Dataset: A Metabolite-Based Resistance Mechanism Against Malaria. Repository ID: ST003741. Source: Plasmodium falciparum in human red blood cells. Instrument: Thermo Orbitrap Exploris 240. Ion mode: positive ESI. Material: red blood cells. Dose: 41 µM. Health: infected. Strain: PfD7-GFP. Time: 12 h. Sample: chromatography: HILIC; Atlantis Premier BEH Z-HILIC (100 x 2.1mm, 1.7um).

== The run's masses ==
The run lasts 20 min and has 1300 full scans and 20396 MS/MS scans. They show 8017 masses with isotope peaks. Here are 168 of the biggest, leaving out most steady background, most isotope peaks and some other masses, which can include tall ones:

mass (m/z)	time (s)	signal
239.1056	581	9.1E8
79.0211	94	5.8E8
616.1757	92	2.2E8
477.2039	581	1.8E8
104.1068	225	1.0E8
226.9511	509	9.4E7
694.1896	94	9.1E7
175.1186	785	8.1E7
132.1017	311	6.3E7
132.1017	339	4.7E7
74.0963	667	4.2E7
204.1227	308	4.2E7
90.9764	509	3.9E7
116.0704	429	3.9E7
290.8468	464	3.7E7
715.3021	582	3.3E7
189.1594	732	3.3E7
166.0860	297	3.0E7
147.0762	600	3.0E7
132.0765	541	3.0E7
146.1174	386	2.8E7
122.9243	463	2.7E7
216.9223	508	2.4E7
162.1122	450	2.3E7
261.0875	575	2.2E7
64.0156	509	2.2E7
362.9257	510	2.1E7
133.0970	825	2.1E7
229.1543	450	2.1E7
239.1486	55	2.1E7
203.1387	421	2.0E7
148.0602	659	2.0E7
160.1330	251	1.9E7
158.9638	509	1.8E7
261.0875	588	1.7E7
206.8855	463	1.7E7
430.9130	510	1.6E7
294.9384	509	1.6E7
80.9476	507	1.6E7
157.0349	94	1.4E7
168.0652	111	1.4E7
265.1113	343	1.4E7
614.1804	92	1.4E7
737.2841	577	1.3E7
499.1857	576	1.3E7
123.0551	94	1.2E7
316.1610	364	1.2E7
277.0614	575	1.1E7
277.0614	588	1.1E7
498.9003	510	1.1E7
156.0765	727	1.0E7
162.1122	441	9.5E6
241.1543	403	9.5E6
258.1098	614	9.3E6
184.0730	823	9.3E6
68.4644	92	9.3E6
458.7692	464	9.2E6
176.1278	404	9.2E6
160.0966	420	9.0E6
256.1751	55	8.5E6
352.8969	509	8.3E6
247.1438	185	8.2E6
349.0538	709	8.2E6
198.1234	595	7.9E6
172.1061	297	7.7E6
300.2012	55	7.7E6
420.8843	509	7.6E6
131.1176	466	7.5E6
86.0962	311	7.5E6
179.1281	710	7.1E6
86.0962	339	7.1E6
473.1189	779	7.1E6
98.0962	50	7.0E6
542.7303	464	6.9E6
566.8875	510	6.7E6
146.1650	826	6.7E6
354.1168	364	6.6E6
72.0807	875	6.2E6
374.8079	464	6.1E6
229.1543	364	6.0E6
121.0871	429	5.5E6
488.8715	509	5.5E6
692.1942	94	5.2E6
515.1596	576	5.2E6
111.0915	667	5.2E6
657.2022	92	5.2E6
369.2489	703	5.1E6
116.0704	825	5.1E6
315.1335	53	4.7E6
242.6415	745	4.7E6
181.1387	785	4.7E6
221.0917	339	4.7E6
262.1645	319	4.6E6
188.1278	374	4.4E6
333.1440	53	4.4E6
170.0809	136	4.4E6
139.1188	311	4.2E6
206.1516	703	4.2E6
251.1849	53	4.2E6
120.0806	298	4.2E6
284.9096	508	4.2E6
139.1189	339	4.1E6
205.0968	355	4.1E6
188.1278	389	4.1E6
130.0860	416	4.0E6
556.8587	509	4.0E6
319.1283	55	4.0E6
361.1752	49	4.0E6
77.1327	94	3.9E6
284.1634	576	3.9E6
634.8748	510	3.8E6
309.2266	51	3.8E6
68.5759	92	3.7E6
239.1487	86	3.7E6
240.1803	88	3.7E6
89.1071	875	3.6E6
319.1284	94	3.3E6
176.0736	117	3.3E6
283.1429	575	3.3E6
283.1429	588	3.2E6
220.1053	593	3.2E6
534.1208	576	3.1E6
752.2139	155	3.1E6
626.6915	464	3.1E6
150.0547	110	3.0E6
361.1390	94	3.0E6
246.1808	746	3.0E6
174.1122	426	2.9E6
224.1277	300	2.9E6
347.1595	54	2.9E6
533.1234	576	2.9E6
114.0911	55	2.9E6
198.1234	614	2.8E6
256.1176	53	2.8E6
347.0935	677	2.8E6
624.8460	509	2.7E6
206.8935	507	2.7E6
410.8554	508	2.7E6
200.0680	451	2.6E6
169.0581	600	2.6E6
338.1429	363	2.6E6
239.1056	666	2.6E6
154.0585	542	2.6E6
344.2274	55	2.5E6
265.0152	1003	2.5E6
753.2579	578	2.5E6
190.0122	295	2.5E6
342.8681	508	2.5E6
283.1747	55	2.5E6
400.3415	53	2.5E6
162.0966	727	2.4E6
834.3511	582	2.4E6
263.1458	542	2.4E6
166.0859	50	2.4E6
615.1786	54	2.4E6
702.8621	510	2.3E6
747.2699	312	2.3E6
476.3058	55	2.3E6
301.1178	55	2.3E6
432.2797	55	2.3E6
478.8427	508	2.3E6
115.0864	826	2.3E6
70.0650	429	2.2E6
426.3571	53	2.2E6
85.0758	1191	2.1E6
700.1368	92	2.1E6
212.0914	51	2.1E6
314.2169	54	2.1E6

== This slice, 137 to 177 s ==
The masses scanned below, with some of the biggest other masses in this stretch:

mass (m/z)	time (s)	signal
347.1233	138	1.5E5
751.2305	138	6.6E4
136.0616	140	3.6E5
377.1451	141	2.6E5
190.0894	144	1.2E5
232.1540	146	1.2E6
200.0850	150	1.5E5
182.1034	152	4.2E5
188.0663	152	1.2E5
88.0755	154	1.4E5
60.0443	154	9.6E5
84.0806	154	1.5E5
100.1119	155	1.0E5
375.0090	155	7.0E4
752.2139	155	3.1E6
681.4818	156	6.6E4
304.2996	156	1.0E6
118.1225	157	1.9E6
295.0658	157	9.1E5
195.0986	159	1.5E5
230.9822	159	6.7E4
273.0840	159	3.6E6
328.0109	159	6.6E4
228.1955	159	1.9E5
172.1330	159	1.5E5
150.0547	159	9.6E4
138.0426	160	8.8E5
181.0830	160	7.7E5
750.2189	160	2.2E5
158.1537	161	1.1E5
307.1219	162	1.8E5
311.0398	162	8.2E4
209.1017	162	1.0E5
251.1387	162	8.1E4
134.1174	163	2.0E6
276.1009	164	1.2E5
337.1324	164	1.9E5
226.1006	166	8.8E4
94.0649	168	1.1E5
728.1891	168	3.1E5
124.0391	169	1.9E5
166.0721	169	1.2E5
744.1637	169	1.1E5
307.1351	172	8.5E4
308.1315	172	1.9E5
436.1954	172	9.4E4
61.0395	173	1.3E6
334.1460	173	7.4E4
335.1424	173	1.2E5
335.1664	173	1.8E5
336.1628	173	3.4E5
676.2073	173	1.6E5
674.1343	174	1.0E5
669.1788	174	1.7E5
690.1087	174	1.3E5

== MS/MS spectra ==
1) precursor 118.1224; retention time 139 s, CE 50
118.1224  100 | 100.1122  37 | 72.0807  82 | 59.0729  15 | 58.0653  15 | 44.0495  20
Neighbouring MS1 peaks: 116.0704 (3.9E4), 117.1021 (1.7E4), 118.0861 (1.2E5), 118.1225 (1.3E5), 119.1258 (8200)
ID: The ion is C6H16NO+. Likely class: Organonitrogen compounds.
Annotated peaks:
  m/z 44.0495 C2H6N+ (loss of C4H10O)
  m/z 58.0653 C3H8N+ (loss of C3H8O)
  m/z 72.0807 C4H10N+ (loss of C2H6O)
  m/z 100.1122 C6H14N+ (loss of H2O)
  m/z 118.1224 C6H16NO+ precursor
Ranked candidates for C6H16NO [M]+:
  2-methylcholine, CC(O)C[N+](C)(C)C (10%)
  none of these (90%)

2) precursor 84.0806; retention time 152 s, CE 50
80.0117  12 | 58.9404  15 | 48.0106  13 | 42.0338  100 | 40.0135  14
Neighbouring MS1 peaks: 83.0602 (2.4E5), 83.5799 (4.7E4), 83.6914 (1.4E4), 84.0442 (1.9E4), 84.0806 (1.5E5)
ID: The ion is C5H10N+. May be an in-source fragment.
Annotated peaks:
  m/z 42.0338 C2H4N+ (loss of C3H6)

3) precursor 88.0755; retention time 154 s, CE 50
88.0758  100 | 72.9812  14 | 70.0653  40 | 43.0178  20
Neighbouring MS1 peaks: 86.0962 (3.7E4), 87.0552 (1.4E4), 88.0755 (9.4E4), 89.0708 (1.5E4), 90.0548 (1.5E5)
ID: Likely formula C4H9NO ([M+H]+, ion C4H10NO+).
Annotated peaks:
  m/z 43.0178 C2H3O+ (loss of C2H7N)
  m/z 70.0653 C4H8N+ (loss of H2O)
  m/z 88.0758 C4H10NO+ precursor
Ranked candidates for C4H9NO [M+H]+:
  2-(1-Aziridinyl)ethanol, OCCN1CC1 (32%)
  3-aminobut-3-en-2-ol, C=C(N)C(C)O (6%)
  (1-methylaziridin-2-yl)methanol, CN1CC1CO (4%)
  none of these (58%)

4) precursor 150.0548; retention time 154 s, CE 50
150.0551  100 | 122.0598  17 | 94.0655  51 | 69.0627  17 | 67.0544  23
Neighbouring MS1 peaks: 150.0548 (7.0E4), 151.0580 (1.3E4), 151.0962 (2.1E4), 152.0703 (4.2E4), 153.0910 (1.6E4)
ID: The ion is C8H8NO2+.
Annotated peaks:
  m/z 67.0544 C5H7+ (loss of C3HNO2)
  m/z 94.0655 C6H8N+ (loss of C2O2)
  m/z 122.0598 C7H8NO+ (loss of CO)
  m/z 150.0551 C8H8NO2+ precursor
Ranked candidates for C8H9NO3 [M+H-H2O]+:
  Pyridoxal, Cc1ncc(CO)c(C=O)c1O (10%)
  none of these (90%)

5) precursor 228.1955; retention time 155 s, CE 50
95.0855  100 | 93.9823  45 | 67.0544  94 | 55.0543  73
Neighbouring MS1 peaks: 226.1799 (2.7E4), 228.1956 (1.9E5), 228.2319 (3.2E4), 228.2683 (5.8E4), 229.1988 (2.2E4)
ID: The ion is C13H26NO2+.
Annotated peaks:
  m/z 55.0543 C4H7+
  m/z 67.0544 C5H7+
  m/z 95.0855 C7H11+

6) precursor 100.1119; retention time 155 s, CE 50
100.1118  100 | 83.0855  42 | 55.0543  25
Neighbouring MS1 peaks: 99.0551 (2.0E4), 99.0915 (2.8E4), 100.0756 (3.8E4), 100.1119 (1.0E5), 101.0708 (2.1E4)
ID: The ion is C6H14N+.
Annotated peaks:
  m/z 55.0543 C4H7+ (loss of C2H7N)
  m/z 83.0855 C6H11+ (loss of NH3)
  m/z 100.1118 C6H14N+ precursor

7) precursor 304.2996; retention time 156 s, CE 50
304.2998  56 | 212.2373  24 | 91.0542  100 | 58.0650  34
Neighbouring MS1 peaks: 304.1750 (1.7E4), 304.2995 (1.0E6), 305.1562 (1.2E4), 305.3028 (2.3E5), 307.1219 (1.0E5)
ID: Benzododecinium, CCCCCCCCCCCC[N+](C)(C)Cc1ccccc1 or a close isomer (C21H38N, [M]+). Likely class: Benzene and substituted derivatives.
Annotated peaks:
  m/z 58.0650 C3H8N+
  m/z 91.0542 C7H7+
  m/z 212.2373 C14H30N+ (loss of C7H8)
  m/z 304.2998 C21H38N+ precursor

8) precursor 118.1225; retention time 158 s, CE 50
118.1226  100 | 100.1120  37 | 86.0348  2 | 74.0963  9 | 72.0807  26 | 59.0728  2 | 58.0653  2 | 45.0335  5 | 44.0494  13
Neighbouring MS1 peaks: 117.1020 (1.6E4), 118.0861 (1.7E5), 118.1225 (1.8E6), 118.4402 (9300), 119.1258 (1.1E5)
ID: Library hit: N,N-Diethylethanolamine; C6H15NO; [M+H]+; CCN(CC)CCO. Compound class: Organic nitrogen compounds > Organonitrogen compounds.
Annotated peaks:
  m/z 44.0494 C2H6N+ (loss of C4H10O)
  m/z 45.0335 C2H5O+ (loss of C4H11N)
  m/z 72.0807 C4H10N+ (loss of C2H6O)
  m/z 74.0963 C4H12N+ (loss of C2H4O)
  m/z 100.1120 C6H14N+ (loss of H2O)
  m/z 118.1226 C6H16NO+ precursor

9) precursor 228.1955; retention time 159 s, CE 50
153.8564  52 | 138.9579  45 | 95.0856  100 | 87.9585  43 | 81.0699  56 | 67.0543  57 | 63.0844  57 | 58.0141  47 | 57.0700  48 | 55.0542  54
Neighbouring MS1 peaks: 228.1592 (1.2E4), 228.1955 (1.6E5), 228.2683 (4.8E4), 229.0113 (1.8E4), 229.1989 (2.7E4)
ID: The ion is C13H26NO2+.
Annotated peaks:
  m/z 55.0542 C4H7+
  m/z 57.0700 C4H9+
  m/z 67.0543 C5H7+
  m/z 81.0699 C6H9+
  m/z 95.0856 C7H11+

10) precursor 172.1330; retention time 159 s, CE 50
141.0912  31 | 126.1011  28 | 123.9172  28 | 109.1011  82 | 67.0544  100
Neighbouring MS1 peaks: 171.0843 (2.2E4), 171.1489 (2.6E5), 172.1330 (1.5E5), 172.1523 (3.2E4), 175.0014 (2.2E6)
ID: The ion is C9H18NO2+.
Annotated peaks:
  m/z 67.0544 C5H7+
  m/z 109.1011 C8H13+ (loss of CH5NO2)
  m/z 141.0912 C8H13O2+ (loss of CH5N)

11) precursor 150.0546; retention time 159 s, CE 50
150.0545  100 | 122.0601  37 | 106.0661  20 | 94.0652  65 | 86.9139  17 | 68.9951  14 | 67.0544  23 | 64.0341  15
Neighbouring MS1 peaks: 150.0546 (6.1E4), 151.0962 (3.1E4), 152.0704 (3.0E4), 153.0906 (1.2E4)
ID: The ion is C8H8NO2+.
Annotated peaks:
  m/z 67.0544 C5H7+ (loss of C3HNO2)
  m/z 94.0652 C6H8N+ (loss of C2O2)
  m/z 122.0601 C7H8NO+ (loss of CO)
  m/z 150.0545 C8H8NO2+ precursor
Ranked candidates for C8H9NO3 [M+H-H2O]+:
  Pyridoxal, Cc1ncc(CO)c(C=O)c1O (18%)
  none of these (82%)

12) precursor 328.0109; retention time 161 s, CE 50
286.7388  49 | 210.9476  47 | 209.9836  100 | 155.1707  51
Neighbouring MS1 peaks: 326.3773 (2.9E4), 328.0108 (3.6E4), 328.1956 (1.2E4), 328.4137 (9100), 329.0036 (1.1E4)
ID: Reads as inorganic or metal-containing ion.

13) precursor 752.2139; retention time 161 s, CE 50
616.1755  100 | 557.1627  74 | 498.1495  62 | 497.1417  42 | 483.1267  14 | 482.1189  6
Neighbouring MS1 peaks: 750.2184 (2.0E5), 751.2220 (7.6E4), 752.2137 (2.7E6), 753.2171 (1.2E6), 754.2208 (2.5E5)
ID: Ranked ion formulas (unconfirmed): C32H38N3O18+ 0.49.

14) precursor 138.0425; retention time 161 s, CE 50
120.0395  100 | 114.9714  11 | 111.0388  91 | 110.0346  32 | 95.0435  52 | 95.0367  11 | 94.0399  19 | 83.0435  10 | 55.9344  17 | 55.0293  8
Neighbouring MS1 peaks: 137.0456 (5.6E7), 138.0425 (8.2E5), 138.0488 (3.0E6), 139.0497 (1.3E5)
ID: No annotation. The spectrum may be mixed.

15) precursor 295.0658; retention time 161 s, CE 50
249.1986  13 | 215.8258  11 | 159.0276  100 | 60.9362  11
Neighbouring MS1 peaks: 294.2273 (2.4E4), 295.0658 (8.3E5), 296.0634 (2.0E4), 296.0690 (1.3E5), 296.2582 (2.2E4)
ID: Ion formula probably C10H8N8NaO2+.
Annotated peaks:
  m/z 159.0276 C5H4N4NaO+

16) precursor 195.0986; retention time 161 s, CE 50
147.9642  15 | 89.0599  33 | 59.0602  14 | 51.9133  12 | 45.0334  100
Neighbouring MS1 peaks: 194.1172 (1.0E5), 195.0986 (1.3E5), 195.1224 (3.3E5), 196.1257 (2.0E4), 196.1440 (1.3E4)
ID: No confident match or formula. The spectrum may be mixed.

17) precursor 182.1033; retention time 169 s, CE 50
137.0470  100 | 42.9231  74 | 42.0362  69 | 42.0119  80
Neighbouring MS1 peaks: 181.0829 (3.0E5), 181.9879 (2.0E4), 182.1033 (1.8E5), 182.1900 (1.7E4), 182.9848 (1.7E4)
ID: The ion is C7H12N5O+. A better scan would help confirm this. Some main peaks are unassigned, so the spectrum may be mixed.

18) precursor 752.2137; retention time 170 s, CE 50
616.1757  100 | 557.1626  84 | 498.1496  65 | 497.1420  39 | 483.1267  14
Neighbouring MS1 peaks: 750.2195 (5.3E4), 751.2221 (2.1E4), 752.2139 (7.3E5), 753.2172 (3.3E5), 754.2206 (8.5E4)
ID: Ranked ion formulas (unconfirmed): C32H38N3O18+ 0.67. The first would be C32H37N3O18 as [M+H]+. Assuming C32H38N3O18+: fragment formulas: 616.1757 C28H30N3O13+, 557.1626 C23H29N2O14+, 498.1496 C24H24N3O9+.

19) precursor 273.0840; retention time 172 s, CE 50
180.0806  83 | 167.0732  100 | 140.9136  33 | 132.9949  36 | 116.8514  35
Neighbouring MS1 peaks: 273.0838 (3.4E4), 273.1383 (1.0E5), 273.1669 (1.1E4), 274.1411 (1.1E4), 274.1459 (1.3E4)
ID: Ion formula probably C10H9N8O2+. A better scan would help confirm this. Some main peaks are unassigned, so the spectrum may be mixed. The spectrum may be mixed.

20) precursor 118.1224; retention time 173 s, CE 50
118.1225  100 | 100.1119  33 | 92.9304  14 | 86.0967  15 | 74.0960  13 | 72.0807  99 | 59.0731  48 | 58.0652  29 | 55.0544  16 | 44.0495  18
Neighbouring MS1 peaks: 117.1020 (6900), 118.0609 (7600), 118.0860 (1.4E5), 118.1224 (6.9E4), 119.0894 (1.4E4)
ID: [M+H]+ of C6H15NO; a weak lead is N,N-Diethylethanolamine, CCN(CC)CCO or something close to it. Likely class: Organonitrogen compounds. The spectrum may be mixed.
Annotated peaks:
  m/z 44.0495 C2H6N+ (loss of C4H10O)
  m/z 55.0544 C4H7+
  m/z 58.0652 C3H8N+ (loss of C3H8O)
  m/z 72.0807 C4H10N+ (loss of C2H6O)
  m/z 74.0960 C4H12N+ (loss of C2H4O)
  m/z 86.0967 C5H12N+ (loss of CH4O)
  m/z 100.1119 C6H14N+ (loss of H2O)
  m/z 118.1225 C6H16NO+ precursor
Ranked candidates for C6H15NO [M+H]+:
  N,N-Diethylethanolamine, CCN(CC)CCO (44%)
  none of these (56%)

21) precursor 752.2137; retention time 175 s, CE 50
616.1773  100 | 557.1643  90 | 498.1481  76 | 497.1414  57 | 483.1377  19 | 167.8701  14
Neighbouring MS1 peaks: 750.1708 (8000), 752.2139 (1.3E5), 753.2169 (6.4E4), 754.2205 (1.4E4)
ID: Ranked ion formulas (unconfirmed): C32H38N3O18+ 0.60; C35H39NNaO16+ 0.08. The first would be C32H37N3O18 as [M+H]+. Assuming C32H38N3O18+: fragment formulas: 616.1773 C28H30N3O13+, 557.1643 C28H29O12+, 497.1414 C21H25N2O12+.

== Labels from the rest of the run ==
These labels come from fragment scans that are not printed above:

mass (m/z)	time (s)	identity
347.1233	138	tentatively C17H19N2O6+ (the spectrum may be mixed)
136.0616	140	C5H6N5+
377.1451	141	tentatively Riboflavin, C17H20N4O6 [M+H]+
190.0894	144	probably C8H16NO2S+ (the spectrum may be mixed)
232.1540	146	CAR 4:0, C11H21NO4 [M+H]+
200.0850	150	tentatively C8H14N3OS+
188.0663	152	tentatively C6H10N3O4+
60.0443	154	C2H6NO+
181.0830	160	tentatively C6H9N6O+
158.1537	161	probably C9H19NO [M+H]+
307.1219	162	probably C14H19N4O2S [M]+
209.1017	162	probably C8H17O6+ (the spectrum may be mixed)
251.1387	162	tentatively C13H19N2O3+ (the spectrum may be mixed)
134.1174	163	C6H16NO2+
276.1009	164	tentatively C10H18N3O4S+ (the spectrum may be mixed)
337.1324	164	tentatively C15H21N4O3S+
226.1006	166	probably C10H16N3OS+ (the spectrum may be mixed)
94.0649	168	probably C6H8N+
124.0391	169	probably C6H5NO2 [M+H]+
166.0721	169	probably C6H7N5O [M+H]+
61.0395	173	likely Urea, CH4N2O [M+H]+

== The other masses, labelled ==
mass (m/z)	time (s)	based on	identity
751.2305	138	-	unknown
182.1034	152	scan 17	probably C7H12N5O+ (the spectrum may be mixed)
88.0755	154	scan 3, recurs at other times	probably C4H9NO [M+H]+ (perhaps background, or a peak's tail)
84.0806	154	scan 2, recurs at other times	C5H10N+ (perhaps background, or a peak's tail)
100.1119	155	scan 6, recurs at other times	C6H14N+ (perhaps background, or a peak's tail)
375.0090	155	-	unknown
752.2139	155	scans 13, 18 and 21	unknown
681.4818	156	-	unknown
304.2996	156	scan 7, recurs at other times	Benzododecinium or an isomer, C21H38N [M]+, usually a lab contaminant (perhaps background, or a peak's tail)
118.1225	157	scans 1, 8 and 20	putatively N,N-Diethylethanolamine, C6H15NO [M+H]+, usually a lab contaminant
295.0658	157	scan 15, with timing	probably [M+Na]+ of the molecule that gives 273.0840 (tentatively C10H8N8O2)
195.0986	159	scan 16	unknown
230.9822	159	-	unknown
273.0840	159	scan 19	tentatively C10H9N8O2+ (the spectrum may be mixed), which with 295.0658 and 311.0398 fits [M+H]+ of C10H8N8O2
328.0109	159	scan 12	probably an inorganic or metal-containing ion
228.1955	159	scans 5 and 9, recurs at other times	C13H26NO2+ (perhaps background, or a peak's tail)
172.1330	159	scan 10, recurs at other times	C9H18NO2+ (perhaps background, or a peak's tail)
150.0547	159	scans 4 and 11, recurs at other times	C8H8NO2+ (perhaps background, or a peak's tail)
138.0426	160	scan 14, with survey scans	probably an isotope peak of 137.0456
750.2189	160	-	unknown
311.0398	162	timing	probably [M+K]+ of the molecule that gives 273.0840 (tentatively C10H8N8O2)
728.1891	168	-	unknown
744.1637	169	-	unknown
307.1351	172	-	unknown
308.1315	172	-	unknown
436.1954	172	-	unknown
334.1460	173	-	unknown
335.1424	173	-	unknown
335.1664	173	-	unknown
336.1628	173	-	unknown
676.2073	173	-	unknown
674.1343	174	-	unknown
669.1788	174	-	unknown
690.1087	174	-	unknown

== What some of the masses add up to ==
- At 159 s, 3 masses probably come from one molecule, C10H8N8O2: 273.0840 [M+H]+, 295.0658 [M+Na]+ and 311.0398 [M+K]+.